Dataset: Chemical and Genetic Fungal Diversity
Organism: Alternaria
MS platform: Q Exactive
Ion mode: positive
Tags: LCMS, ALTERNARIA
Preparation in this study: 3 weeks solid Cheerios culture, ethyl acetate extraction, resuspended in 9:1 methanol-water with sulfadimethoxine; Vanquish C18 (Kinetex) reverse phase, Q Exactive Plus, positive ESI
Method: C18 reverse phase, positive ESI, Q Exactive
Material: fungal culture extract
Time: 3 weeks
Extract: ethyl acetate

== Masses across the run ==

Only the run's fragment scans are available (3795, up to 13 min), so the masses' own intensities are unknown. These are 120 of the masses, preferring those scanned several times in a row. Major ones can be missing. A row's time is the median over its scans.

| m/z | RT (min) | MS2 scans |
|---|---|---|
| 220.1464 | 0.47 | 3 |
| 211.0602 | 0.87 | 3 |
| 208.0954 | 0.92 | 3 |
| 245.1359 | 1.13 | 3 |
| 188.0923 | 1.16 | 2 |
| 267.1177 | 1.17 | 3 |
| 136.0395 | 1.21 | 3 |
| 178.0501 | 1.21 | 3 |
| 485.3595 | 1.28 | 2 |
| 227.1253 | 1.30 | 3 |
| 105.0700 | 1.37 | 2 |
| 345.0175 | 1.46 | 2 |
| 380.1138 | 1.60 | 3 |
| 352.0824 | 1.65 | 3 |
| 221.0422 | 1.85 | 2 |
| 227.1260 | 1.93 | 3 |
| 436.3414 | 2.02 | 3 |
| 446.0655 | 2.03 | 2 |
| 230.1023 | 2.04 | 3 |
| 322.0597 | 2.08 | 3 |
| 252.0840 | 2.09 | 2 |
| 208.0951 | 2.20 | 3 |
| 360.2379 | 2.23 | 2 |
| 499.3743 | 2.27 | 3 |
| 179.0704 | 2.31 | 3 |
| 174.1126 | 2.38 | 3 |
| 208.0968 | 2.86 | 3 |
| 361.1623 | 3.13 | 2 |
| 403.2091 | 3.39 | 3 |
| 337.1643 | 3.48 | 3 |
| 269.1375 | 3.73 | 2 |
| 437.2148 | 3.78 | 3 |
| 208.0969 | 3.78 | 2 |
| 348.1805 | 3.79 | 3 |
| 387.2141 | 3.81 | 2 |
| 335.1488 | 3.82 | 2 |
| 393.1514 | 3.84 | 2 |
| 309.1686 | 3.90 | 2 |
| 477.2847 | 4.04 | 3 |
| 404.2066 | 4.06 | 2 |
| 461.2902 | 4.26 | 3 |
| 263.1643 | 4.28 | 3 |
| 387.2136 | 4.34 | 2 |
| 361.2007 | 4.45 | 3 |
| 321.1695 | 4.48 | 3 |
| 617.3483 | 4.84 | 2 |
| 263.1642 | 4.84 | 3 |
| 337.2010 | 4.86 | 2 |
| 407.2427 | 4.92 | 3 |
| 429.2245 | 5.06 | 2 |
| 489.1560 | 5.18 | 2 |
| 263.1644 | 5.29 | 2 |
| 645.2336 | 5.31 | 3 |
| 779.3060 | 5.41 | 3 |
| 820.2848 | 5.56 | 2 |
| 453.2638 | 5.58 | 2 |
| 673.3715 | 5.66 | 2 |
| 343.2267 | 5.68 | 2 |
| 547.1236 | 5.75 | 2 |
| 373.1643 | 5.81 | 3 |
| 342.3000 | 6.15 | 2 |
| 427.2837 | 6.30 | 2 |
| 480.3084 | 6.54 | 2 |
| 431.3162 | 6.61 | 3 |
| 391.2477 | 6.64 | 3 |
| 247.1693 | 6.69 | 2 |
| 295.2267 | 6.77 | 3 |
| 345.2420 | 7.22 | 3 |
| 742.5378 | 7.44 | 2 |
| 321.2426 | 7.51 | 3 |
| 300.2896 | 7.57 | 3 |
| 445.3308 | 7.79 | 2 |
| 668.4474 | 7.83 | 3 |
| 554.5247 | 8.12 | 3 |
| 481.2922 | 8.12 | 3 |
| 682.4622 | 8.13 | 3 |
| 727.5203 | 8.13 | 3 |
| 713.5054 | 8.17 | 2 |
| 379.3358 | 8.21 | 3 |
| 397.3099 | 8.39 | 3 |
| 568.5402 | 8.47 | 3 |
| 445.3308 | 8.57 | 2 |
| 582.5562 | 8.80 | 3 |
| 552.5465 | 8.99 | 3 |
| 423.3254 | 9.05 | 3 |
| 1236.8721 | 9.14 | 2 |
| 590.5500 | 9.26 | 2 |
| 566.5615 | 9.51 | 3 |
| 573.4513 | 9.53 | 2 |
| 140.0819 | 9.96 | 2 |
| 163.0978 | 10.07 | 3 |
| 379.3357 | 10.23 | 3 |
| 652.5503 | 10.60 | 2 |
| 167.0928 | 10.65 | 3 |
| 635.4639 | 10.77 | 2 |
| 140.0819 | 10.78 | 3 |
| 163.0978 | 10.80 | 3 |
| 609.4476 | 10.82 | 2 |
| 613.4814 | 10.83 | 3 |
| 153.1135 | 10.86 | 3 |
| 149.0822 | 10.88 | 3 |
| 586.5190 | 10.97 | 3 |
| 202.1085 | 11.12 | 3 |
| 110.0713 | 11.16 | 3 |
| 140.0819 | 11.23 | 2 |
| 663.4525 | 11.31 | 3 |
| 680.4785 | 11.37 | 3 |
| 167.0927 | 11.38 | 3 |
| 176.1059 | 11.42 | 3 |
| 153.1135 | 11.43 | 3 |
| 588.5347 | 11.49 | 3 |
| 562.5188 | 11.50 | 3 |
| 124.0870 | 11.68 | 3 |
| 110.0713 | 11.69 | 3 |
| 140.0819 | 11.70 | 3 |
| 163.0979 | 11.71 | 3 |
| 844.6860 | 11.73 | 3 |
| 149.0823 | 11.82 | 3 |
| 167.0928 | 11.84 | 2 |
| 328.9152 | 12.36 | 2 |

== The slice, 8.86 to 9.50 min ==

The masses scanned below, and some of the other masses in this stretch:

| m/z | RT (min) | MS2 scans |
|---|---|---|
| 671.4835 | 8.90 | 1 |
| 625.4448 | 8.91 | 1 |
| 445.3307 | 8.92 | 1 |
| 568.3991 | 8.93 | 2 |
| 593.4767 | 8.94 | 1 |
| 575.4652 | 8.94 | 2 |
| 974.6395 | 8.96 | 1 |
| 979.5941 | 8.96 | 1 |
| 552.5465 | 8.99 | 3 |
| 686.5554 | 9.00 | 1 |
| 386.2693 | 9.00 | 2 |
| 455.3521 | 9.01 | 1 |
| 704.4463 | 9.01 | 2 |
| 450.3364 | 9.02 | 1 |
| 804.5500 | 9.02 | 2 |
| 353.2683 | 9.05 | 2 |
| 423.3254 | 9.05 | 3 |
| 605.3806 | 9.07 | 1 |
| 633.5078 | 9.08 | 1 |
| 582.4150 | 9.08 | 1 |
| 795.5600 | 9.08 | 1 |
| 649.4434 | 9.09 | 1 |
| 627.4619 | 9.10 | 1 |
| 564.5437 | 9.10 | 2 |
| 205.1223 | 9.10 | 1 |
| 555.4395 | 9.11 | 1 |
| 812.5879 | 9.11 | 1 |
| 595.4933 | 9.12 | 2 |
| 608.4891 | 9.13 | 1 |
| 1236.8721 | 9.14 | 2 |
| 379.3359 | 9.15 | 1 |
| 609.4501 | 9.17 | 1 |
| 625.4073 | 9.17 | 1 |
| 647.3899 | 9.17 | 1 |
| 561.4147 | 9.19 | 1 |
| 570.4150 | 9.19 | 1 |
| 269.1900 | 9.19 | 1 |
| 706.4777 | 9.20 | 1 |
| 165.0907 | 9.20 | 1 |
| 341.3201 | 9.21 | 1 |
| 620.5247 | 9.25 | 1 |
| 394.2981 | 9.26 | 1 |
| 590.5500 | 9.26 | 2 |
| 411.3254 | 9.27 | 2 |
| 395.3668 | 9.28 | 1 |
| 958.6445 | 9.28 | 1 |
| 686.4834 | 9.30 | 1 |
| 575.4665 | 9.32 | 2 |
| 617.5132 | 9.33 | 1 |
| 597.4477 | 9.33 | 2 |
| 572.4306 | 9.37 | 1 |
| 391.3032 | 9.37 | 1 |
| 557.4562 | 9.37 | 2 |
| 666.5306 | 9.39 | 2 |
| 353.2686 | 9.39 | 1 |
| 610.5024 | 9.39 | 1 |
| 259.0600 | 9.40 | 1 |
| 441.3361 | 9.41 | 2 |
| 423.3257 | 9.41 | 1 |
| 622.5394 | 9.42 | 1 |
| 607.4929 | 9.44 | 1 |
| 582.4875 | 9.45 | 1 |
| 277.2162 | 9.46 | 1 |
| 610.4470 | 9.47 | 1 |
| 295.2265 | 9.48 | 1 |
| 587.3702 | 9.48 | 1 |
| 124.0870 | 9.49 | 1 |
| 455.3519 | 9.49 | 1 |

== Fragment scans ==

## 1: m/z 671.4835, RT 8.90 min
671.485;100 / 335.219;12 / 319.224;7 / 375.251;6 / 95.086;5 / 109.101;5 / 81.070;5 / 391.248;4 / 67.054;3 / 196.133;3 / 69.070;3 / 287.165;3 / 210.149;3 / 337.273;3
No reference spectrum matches. No formula scored well. Fragments with one fitting formula: 109.101 C8H13+, 95.086 C7H11+, 81.070 C6H9+, 69.070 C5H9+, 67.054 C5H7+.

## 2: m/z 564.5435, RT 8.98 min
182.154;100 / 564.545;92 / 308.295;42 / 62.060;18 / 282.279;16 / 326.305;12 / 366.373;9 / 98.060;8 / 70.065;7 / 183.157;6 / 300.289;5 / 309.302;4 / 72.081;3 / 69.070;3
Best ion formula, uncertain: C35H70N3O2+. Another ion of the same compound would help confirm this. Estimated probability 0.52.
Peak assignments: 62.060 C2H8NO+ | 70.065 C4H8N+ | 98.060 C5H8NO+ | 182.154 C11H20NO+ | 282.279 C18H36NO+ | 300.289 C18H38NO2+ | 308.295 C20H38NO+ | 326.305 C20H40NO2+ | 366.373 C24H48NO+ | 564.545 C35H70N3O2+ (precursor)

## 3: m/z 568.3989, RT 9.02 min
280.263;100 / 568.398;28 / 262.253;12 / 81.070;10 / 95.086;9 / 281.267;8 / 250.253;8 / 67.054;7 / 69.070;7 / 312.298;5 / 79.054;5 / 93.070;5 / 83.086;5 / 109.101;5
Best ion formula, uncertain: C35H54NO5+. Estimated probability 0.81.
Peak assignments: 67.054 C5H7+ | 69.070 C5H9+ | 79.054 C6H7+ | 81.070 C6H9+ | 83.086 C6H11+ | 93.070 C7H9+ | 95.086 C7H11+ | 109.101 C8H13+ | 250.253 C17H32N+ | 262.253 C18H32N+ | 280.263 C18H34NO+ | 568.398 C35H54NO5+ (precursor)

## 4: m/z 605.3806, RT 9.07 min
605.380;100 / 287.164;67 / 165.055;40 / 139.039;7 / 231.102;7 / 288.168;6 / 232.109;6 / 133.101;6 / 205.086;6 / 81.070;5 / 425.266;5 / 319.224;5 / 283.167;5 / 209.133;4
Best ion formula, uncertain: C36H54NaO6+. This scan alone may not settle the call. Estimated probability 0.64.
Peak assignments: 81.070 C6H9+ | 133.101 C10H13+ | 139.039 C7H7O3+ | 165.055 C9H9O3+ | 205.086 C12H13O3+ | 209.133 C16H17+ | 231.102 C14H15O3+ | 283.167 C17H24NaO2+ | 287.164 C18H23O3+ | 319.224 C18H32NaO3+ | 425.266 C25H38NaO4+ | 605.380 C36H54NaO6+ (precursor)

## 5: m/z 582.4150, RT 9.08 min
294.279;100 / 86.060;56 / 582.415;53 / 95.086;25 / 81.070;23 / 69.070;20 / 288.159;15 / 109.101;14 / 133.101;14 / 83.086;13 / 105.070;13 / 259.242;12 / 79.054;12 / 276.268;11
Best ion formula, uncertain: C36H56NO5+. Estimated probability 0.59.
Peak assignments: 69.070 C5H9+ | 79.054 C6H7+ | 81.070 C6H9+ | 83.086 C6H11+ | 86.060 C4H8NO+ | 95.086 C7H11+ | 105.070 C8H9+ | 109.101 C8H13+ | 133.101 C10H13+ | 259.242 C19H31+ | 276.268 C19H34N+ | 288.159 C17H22NO3+ | 294.279 C19H36NO+ | 582.415 C36H56NO5+ (precursor)

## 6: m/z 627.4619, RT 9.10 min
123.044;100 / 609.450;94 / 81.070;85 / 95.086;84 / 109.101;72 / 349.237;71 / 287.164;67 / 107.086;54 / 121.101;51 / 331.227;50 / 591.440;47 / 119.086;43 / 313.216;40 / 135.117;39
Best ion formula, uncertain: C39H63O6+. Estimated probability 0.79.
Peak assignments: 81.070 C6H9+ | 95.086 C7H11+ | 107.086 C8H11+ | 109.101 C8H13+ | 119.086 C9H11+ | 123.044 C7H7O2+ | 135.117 C10H15+ | 287.164 C18H23O3+ | 313.216 C21H29O2+ | 331.227 C21H31O3+ | 349.237 C21H33O4+ | 591.440 C39H59O4+ loss of 2 H2O | 609.450 C39H61O5+ loss of H2O

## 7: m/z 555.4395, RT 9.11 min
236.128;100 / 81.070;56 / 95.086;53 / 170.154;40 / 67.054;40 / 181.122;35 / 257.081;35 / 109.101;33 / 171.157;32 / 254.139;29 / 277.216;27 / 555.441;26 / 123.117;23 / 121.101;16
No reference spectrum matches. No formula scored well. Fragments with one fitting formula: 170.154 C10H20NO+, 123.117 C9H15+, 109.101 C8H13+, 95.086 C7H11+, 81.070 C6H9+, 67.054 C5H7+.

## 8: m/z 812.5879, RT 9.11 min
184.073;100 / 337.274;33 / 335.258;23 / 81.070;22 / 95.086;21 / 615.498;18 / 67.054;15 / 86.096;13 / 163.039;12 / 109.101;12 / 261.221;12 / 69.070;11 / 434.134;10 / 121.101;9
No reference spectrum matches. No formula scored well. Fragments with one fitting formula: 109.101 C8H13+, 95.086 C7H11+, 86.096 C5H12N+, 81.070 C6H9+, 69.070 C5H9+, 67.054 C5H7+.

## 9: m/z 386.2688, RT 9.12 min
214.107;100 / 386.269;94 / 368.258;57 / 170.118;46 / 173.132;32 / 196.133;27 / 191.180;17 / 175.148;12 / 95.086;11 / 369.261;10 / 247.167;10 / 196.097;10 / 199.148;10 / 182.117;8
Ion C24H36NO3+, likely [M+H]+ of C24H35NO3; structure open. Estimated probability 0.91.
Peak assignments: 95.086 C7H11+ | 170.118 C9H16NO2+ | 173.132 C13H17+ | 175.148 C13H19+ | 182.117 C10H16NO2+ | 191.180 C14H23+ | 196.097 C10H14NO3+ | 196.133 C11H18NO2+ | 199.148 C15H19+ | 368.258 C24H34NO2+ loss of H2O | 386.269 C24H36NO3+ (precursor)

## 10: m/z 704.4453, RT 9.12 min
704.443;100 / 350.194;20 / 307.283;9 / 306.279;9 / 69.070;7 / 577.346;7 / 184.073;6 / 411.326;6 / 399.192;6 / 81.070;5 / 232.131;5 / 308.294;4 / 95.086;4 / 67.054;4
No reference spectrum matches. No formula scored well. Fragments with one fitting formula: 95.086 C7H11+, 81.070 C6H9+, 69.070 C5H9+, 67.054 C5H7+.

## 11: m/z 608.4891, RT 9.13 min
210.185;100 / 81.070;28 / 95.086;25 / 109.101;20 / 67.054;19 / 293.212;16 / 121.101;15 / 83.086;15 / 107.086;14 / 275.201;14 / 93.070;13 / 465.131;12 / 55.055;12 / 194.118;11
Best ion formula, uncertain: C36H66NO6+. Another ion of the same compound would help confirm this. Estimated probability 0.54.
Peak assignments: 55.055 C4H7+ | 67.054 C5H7+ | 81.070 C6H9+ | 83.086 C6H11+ | 93.070 C7H9+ | 95.086 C7H11+ | 107.086 C8H11+ | 109.101 C8H13+ | 194.118 C11H16NO2+ | 210.185 C13H24NO+ | 275.201 C18H27O2+ | 293.212 C18H29O3+

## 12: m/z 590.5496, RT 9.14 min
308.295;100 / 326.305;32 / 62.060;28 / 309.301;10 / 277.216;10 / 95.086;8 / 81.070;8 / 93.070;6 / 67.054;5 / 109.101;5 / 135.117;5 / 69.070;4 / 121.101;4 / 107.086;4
Ion C38H72NO3+, likely [M+H]+ of C38H71NO3; structure open. Estimated probability 0.91.
Peak assignments: 62.060 C2H8NO+ | 67.054 C5H7+ | 69.070 C5H9+ | 81.070 C6H9+ | 93.070 C7H9+ | 95.086 C7H11+ | 107.086 C8H11+ | 109.101 C8H13+ | 135.117 C10H15+ | 277.216 C18H29O2+ | 308.295 C20H38NO+ | 326.305 C20H40NO2+
Possible structures for C38H71NO3 [M+H]+ (probability): 0.48 2-[(9Z)-octadecenoylamino]ethyl (9Z)-octadecenoate, CCCCCCCCC=CCCCCCCCC(=O)NCCOC(=O)CCCCCCCC=CCCCCCCCC | 0.17 N-(2-hydroxyethyl)-N-[(Z)-octadec-9-enoyl]octadec-9-enamide, CCCCCCCCC=CCCCCCCCC(=O)N(CCO)C(=O)CCCCCCCC=CCCCCCCCC | 0.35 other

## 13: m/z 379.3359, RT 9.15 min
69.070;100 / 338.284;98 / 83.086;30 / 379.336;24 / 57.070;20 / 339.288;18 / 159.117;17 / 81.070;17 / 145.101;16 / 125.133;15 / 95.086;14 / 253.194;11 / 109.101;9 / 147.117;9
Best ion formula, uncertain: C28H43+. Estimated probability 0.81. Class: Steroids and steroid derivatives.
Peak assignments: 57.070 C4H9+ | 69.070 C5H9+ | 81.070 C6H9+ | 83.086 C6H11+ | 95.086 C7H11+ | 109.101 C8H13+ | 125.133 C9H17+ | 145.101 C11H13+ | 147.117 C11H15+ | 159.117 C12H15+ | 253.194 C19H25+ | 379.336 C28H43+ (precursor)

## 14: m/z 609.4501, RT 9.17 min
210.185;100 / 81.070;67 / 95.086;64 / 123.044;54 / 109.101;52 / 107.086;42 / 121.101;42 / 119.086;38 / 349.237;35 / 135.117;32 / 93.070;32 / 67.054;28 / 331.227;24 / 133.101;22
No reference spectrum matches. No formula scored well. Fragments with one fitting formula: 135.117 C10H15+, 133.101 C10H13+, 123.044 C7H7O2+, 119.086 C9H11+, 109.101 C8H13+, 107.086 C8H11+, 95.086 C7H11+, 93.070 C7H9+, 81.070 C6H9+, 67.054 C5H7+.

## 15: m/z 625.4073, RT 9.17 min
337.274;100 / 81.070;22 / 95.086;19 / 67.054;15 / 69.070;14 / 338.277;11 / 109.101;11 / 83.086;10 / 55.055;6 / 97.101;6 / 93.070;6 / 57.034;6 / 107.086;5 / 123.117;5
Best ion formula, uncertain: C36H58NaO7+. Another ion of the same compound would help confirm this. Estimated probability 0.63.
Peak assignments: 55.055 C4H7+ | 57.034 C3H5O+ | 67.054 C5H7+ | 69.070 C5H9+ | 81.070 C6H9+ | 83.086 C6H11+ | 93.070 C7H9+ | 95.086 C7H11+ | 97.101 C7H13+ | 107.086 C8H11+ | 109.101 C8H13+ | 123.117 C9H15+ | 337.274 C21H37O3+

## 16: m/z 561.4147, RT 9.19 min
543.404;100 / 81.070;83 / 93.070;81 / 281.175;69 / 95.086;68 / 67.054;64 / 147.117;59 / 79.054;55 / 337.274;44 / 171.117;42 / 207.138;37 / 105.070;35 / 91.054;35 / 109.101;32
Ion formula C34H57O6+; adduct and structure open. Estimated probability 0.98.
Peak assignments: 67.054 C5H7+ | 79.054 C6H7+ | 81.070 C6H9+ | 91.054 C7H7+ | 93.070 C7H9+ | 95.086 C7H11+ | 105.070 C8H9+ | 109.101 C8H13+ | 147.117 C11H15+ | 171.117 C13H15+ | 207.138 C13H19O2+ | 281.175 C16H25O4+ | 337.274 C21H37O3+ | 543.404 C34H55O5+ loss of H2O

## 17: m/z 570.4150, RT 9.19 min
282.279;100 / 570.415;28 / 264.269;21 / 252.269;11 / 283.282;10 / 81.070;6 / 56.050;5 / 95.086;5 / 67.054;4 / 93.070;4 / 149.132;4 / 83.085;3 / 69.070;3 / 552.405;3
Ion formula C35H56NO5+; adduct and structure open. Estimated probability 0.94.
Peak assignments: 56.050 C3H6N+ | 67.054 C5H7+ | 81.070 C6H9+ | 95.086 C7H11+ | 252.269 C17H34N+ | 264.269 C18H34N+ | 282.279 C18H36NO+ | 570.415 C35H56NO5+ (precursor)

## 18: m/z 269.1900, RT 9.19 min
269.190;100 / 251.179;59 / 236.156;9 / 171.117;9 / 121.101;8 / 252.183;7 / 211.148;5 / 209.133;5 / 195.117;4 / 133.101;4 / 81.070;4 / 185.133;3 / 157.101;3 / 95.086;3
Ion formula C19H25O+; adduct and structure open. Estimated probability 1.00.
Peak assignments: 81.070 C6H9+ | 95.086 C7H11+ | 133.101 C10H13+ | 157.101 C12H13+ | 171.117 C13H15+ loss of C6H10O | 185.133 C14H17+ loss of C5H8O | 195.117 C15H15+ loss of C4H10O | 209.133 C16H17+ loss of C3H8O | 211.148 C16H19+ loss of C3H6O | 236.156 C18H20+• | 251.179 C19H23+ loss of H2O | 269.190 C19H25O+ (precursor)

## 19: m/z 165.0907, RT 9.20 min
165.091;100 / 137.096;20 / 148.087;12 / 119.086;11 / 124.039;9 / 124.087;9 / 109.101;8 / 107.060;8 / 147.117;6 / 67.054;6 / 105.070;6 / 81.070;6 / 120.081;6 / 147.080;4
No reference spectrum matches. No formula scored well. Neutral losses: H2O to 147.080, CO to 137.096, CH2O2 to 119.086, C2H4O2 to 105.070. Fragments with one fitting formula: 148.087 C8H10N3+, 137.096 C9H13O+, 124.087 C6H10N3+, 120.081 C8H10N+, 119.086 C9H11+, 109.101 C8H13+, 107.060 C6H7N2+, 105.070 C8H9+, 81.070 C6H9+, 67.054 C5H7+. Often a marker: 120.081 (phenylalanine immonium); isomers are possible.

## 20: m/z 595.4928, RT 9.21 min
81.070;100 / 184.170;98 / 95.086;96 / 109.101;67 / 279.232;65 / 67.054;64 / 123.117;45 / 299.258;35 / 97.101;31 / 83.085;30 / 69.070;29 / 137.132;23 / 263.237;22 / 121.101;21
Ion C36H67O6+, likely [M+H]+ of C36H66O6; structure open. Estimated probability 0.80.
Peak assignments: 67.054 C5H7+ | 69.070 C5H9+ | 81.070 C6H9+ | 83.085 C6H11+ | 95.086 C7H11+ | 97.101 C7H13+ | 109.101 C8H13+ | 123.117 C9H15+ | 137.132 C10H17+ | 263.237 C18H31O+ | 279.232 C18H31O2+ | 299.258 C18H35O3+

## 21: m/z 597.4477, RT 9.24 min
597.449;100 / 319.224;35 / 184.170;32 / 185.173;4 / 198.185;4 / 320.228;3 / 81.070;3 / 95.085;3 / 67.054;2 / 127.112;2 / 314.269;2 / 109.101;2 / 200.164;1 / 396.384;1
Best ion formula, uncertain: C36H62NaO5+.

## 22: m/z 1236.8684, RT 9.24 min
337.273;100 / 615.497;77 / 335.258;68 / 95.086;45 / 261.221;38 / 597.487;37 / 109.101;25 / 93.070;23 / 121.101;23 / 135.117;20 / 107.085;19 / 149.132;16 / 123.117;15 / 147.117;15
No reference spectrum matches. No formula scored well. Fragments with one fitting formula: 149.132 C11H17+, 147.117 C11H15+, 135.117 C10H15+, 123.117 C9H15+, 109.101 C8H13+, 107.085 C8H11+, 95.086 C7H11+, 93.070 C7H9+.

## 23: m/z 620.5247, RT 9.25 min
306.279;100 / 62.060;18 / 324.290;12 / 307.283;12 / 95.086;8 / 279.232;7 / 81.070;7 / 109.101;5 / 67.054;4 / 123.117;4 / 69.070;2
Best ion formula, uncertain: C38H70NO5+. Estimated probability 0.87.
Peak assignments: 62.060 C2H8NO+ | 67.054 C5H7+ | 81.070 C6H9+ | 95.086 C7H11+ | 109.101 C8H13+ | 123.117 C9H15+ | 279.232 C18H31O2+ | 306.279 C20H36NO+ | 324.290 C20H38NO2+

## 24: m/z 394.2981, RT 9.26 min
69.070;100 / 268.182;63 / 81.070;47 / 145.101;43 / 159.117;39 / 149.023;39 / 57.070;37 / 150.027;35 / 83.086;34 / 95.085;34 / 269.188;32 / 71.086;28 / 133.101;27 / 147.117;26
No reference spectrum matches. No formula scored well. Fragments with one fitting formula: 159.117 C12H15+, 147.117 C11H15+, 145.101 C11H13+, 133.101 C10H13+, 95.085 C7H11+, 83.086 C6H11+, 81.070 C6H9+, 71.086 C5H11+, 69.070 C5H9+, 57.070 C4H9+.

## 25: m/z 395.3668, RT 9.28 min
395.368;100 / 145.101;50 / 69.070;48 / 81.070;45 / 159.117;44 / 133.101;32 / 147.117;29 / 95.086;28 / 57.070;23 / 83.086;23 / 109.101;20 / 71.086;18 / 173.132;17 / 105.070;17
Ion C29H47+, likely [M+H-2H2O]+ of C29H50O2; structure open. Estimated probability 0.86. Class: Steroids and steroid derivatives.
Peak assignments: 57.070 C4H9+ | 69.070 C5H9+ | 71.086 C5H11+ | 81.070 C6H9+ | 83.086 C6H11+ | 95.086 C7H11+ | 105.070 C8H9+ | 109.101 C8H13+ | 133.101 C10H13+ | 145.101 C11H13+ | 147.117 C11H15+ | 159.117 C12H15+ | 173.132 C13H17+ | 395.368 C29H47+ (precursor)

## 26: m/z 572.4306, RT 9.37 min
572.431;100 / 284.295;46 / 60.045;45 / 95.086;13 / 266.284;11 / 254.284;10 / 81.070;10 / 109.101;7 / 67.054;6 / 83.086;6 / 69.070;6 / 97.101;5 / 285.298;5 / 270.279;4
Best ion formula, uncertain: C35H58NO5+. Estimated probability 0.74.
Peak assignments: 60.045 C2H6NO+ | 67.054 C5H7+ | 69.070 C5H9+ | 81.070 C6H9+ | 83.086 C6H11+ | 95.086 C7H11+ | 97.101 C7H13+ | 109.101 C8H13+ | 254.284 C17H36N+ | 266.284 C18H36N+ | 270.279 C17H36NO+ | 284.295 C18H38NO+ | 572.431 C35H58NO5+ (precursor)

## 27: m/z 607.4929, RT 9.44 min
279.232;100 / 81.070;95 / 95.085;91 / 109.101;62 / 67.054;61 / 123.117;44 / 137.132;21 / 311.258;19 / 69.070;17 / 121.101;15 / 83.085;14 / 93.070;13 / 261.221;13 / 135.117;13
Best ion formula, uncertain: C37H67O6+. Estimated probability 0.54.
Peak assignments: 67.054 C5H7+ | 69.070 C5H9+ | 81.070 C6H9+ | 83.085 C6H11+ | 93.070 C7H9+ | 95.085 C7H11+ | 109.101 C8H13+ | 123.117 C9H15+ | 135.117 C10H15+ | 137.132 C10H17+ | 261.221 C18H29O+ | 279.232 C18H31O2+ | 311.258 C19H35O3+

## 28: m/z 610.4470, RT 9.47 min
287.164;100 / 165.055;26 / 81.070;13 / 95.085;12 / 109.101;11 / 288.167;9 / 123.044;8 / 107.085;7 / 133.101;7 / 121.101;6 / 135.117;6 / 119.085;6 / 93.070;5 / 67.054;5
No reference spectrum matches. Formula candidates: C38H60NO5+ 0.82. If C38H60NO5+: assigned product ions: 287.164 C18H23O3+, 165.055 C9H9O3+, 135.117 C10H15+, 133.101 C10H13+, 123.044 C7H7O2+, 119.085 C9H11+, 109.101 C8H13+, 107.085 C8H11+, 95.085 C7H11+, 93.070 C7H9+, 81.070 C6H9+, 67.054 C5H7+.

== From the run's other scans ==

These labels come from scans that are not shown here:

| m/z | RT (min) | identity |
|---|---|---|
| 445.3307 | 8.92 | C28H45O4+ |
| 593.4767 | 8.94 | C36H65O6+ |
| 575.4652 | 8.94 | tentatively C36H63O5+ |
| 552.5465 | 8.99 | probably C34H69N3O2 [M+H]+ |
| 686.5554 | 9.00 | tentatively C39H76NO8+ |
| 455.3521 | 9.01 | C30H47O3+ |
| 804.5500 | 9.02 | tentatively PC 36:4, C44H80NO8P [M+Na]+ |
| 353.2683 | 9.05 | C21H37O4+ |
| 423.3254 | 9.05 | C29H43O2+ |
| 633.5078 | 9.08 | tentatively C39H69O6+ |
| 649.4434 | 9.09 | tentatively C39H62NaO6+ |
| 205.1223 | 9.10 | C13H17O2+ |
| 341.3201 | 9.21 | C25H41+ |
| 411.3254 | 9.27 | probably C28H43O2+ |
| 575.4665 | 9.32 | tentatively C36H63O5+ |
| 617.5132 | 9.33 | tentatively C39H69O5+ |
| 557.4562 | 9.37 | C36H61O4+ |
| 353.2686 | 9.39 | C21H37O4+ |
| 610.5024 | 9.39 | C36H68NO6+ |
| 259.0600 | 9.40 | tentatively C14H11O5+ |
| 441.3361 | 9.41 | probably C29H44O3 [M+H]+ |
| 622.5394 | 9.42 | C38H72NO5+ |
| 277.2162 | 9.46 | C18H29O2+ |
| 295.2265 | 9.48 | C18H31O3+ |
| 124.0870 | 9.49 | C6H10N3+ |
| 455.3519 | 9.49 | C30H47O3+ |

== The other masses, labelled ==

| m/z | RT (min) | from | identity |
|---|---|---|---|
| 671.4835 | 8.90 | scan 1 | unknown |
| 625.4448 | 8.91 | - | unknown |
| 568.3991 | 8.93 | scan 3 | tentatively C35H54NO5+ |
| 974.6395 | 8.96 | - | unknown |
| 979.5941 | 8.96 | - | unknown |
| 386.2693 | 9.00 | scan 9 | probably C24H35NO3 [M+H]+ |
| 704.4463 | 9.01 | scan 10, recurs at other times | unknown (perhaps background, or a peak's tail) |
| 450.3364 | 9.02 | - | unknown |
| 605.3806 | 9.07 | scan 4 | tentatively C36H54NaO6+ |
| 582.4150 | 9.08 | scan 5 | tentatively C36H56NO5+ |
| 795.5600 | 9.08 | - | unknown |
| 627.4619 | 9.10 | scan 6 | tentatively C39H63O6+ |
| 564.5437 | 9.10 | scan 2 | tentatively C35H70N3O2+ |
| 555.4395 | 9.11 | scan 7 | unknown |
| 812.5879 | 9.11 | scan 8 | unknown |
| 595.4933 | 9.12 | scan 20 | probably C36H66O6 [M+H]+ |
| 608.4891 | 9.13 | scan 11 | tentatively C36H66NO6+ |
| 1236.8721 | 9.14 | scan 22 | unknown |
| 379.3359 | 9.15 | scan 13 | tentatively C28H43+ |
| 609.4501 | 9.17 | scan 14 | unknown |
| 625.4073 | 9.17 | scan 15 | tentatively C36H58NaO7+ |
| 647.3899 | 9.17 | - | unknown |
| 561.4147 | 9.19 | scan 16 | C34H57O6+ |
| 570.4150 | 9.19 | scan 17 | C35H56NO5+ |
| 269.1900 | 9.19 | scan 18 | C19H25O+ |
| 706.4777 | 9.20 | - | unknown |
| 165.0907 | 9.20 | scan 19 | unknown |
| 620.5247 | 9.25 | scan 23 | tentatively C38H70NO5+ |
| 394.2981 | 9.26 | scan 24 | unknown |
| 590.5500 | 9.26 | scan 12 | probably C38H71NO3 [M+H]+ |
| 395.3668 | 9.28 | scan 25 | probably C29H50O2 [M+H-2H2O]+ |
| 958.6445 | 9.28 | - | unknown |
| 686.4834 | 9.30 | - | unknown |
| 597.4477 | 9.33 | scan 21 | tentatively C36H62NaO5+ |
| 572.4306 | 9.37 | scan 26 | tentatively C35H58NO5+ |
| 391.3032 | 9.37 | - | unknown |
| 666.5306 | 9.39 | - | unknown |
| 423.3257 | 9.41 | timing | probably [M+H-H2O]+ of the molecule that gives 441.3361 (C29H44O3) |
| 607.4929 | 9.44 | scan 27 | tentatively C37H67O6+ |
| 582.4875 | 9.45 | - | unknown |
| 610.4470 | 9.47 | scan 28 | unknown |
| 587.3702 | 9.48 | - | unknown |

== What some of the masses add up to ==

- At 9.41 min, 2 masses probably come from one molecule, C29H44O3: 441.3361 [M+H]+ and 423.3257 [M+H-H2O]+.